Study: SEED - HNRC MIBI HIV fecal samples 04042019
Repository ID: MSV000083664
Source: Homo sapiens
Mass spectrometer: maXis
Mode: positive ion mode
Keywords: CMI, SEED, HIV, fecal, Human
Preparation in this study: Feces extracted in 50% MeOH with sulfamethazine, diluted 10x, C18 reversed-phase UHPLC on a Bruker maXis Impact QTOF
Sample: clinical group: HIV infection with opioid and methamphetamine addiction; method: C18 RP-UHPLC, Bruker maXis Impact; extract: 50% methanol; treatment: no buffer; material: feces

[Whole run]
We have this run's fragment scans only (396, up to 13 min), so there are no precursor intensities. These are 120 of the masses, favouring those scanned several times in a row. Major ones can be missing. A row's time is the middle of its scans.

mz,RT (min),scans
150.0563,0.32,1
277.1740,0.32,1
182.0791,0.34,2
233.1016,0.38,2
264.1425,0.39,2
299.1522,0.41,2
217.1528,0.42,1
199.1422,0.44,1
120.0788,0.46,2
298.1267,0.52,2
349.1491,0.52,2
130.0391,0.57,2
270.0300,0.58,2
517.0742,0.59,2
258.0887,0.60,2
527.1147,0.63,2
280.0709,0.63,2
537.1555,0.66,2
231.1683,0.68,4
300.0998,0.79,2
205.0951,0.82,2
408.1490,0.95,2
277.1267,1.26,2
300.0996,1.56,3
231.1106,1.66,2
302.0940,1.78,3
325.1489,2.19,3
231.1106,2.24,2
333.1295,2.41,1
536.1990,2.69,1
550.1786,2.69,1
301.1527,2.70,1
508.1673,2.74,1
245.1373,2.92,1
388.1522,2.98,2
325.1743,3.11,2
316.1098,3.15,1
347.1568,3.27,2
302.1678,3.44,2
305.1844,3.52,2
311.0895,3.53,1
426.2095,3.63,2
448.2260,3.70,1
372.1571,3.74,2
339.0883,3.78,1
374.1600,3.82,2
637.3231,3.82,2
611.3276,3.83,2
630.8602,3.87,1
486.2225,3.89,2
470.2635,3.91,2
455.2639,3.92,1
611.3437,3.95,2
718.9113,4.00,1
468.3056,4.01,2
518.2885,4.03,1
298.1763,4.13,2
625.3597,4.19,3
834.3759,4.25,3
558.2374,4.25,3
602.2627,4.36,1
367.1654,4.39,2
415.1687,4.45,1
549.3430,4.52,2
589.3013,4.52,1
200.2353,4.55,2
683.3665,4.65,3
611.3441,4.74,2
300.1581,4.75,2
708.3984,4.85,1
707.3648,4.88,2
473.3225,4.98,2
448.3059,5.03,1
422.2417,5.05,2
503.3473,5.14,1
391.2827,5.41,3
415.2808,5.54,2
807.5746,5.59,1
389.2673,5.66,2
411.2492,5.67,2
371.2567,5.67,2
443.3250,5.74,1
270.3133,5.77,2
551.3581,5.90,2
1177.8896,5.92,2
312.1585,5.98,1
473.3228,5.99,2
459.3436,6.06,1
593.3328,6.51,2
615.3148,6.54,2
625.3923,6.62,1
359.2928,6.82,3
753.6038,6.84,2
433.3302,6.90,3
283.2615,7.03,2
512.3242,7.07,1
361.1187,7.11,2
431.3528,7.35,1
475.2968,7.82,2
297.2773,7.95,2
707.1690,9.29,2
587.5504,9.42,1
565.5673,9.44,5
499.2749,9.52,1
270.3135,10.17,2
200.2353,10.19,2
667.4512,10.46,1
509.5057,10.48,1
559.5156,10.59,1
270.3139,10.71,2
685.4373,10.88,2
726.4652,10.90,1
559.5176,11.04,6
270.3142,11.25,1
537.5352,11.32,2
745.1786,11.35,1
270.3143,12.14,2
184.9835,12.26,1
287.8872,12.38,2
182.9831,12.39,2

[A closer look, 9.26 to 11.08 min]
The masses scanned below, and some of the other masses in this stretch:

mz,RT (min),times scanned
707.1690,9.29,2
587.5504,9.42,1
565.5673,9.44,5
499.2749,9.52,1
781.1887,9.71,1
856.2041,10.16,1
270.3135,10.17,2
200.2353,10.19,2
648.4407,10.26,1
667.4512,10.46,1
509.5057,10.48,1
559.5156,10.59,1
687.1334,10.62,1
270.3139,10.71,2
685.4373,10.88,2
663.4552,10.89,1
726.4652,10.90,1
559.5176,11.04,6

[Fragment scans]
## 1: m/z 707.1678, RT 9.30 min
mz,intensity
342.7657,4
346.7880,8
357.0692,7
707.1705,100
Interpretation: Reads as siloxane background ion. A better scan would help confirm this. Confidence 0.93.

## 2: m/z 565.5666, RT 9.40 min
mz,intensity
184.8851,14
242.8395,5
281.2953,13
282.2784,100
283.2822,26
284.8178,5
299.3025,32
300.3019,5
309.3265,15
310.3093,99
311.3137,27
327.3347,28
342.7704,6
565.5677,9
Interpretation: Tentative composition C36H73N2O2+. The call may need more than this one scan.

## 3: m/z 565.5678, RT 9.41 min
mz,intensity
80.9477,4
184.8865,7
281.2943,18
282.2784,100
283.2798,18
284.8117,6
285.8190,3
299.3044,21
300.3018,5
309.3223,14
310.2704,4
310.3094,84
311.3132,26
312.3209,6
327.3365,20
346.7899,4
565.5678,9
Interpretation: Tentative composition C36H73N2O2+. The call may need more than this one scan.

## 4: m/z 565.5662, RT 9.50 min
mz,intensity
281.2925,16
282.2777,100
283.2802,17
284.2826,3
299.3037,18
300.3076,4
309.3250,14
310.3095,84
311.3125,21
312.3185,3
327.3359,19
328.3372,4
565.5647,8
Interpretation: Tentative composition C36H73N2O2+. The call may need more than this one scan.

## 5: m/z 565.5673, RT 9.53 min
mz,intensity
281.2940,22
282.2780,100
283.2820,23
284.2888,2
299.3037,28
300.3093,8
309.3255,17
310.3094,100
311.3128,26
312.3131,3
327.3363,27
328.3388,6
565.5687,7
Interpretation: Tentative composition C36H73N2O2+. The call may need more than this one scan.

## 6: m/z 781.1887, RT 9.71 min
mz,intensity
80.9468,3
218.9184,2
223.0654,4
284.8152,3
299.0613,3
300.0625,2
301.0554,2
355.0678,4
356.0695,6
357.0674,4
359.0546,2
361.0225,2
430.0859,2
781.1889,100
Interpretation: Reads as siloxane background ion. Confidence 0.95.

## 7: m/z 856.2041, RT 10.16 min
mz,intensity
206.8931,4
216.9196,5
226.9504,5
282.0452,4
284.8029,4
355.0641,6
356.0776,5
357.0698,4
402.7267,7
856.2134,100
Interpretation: Reads as siloxane background ion. A better scan would help confirm this. Confidence 0.93.

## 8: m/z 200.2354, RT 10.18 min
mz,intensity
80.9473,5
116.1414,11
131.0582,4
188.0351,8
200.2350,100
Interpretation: Tentative composition C13H30N+.

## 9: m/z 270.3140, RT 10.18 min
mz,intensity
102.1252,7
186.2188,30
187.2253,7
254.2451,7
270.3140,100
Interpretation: The ion is C18H40N+. Confidence 0.98. Likely class: Organonitrogen compounds. A better scan would help confirm this.
Peaks:
- 270.3140: C18H40N+ precursor
- 186.2188: C12H28N+ loss of C6H12

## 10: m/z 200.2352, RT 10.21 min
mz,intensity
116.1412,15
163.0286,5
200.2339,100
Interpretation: Tentative composition C13H30N+. Confidence 0.58. Likely class: Organonitrogen compounds.
Peaks:
- 200.2339: C13H30N+ precursor
- 116.1412: C7H18N+ loss of C6H12

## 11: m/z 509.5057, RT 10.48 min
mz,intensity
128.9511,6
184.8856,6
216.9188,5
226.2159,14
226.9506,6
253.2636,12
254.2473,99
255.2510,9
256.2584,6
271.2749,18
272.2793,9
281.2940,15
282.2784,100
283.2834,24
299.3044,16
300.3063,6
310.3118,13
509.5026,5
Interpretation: Tentative composition C32H65N2O2+. A better scan would help confirm this.

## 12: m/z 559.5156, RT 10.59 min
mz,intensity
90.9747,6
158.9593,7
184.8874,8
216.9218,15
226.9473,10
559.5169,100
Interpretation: Reads as inorganic or metal-containing ion. A better scan would help confirm this. Confidence 0.78.

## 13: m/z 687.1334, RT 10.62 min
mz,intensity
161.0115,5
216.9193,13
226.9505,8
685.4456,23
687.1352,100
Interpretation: Reads as inorganic or metal-containing ion. A better scan would help confirm this. Confidence 0.78.

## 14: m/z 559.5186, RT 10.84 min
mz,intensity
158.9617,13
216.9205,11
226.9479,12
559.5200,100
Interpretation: Reads as inorganic or metal-containing ion. Confidence 0.80.

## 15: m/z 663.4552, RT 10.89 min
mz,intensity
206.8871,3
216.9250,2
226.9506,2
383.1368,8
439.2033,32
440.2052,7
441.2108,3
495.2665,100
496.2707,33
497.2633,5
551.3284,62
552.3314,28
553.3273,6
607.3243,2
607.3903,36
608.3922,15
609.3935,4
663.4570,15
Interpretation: The ion is C42H64O4P+. A better scan would help confirm this.

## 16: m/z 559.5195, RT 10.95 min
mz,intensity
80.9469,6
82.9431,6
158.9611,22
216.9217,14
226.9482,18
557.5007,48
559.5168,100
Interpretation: Reads as inorganic or metal-containing ion. A better scan would help confirm this. Confidence 0.65.

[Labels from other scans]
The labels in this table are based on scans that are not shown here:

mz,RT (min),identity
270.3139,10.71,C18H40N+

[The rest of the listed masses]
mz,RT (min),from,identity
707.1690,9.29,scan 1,probably a siloxane background ion
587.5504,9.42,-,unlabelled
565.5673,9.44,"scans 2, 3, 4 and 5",tentatively C36H73N2O2+
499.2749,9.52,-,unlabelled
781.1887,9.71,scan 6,probably a siloxane background ion
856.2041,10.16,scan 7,probably a siloxane background ion
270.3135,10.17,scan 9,probably C18H40N+
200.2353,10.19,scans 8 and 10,tentatively C13H30N+
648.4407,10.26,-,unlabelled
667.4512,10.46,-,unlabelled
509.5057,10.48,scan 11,tentatively C32H65N2O2+
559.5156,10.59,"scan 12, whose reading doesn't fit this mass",unlabelled
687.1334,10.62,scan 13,probably an inorganic or metal-containing ion
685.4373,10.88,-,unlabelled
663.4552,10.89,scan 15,probably C42H64O4P+
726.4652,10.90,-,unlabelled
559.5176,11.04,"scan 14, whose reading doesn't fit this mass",unlabelled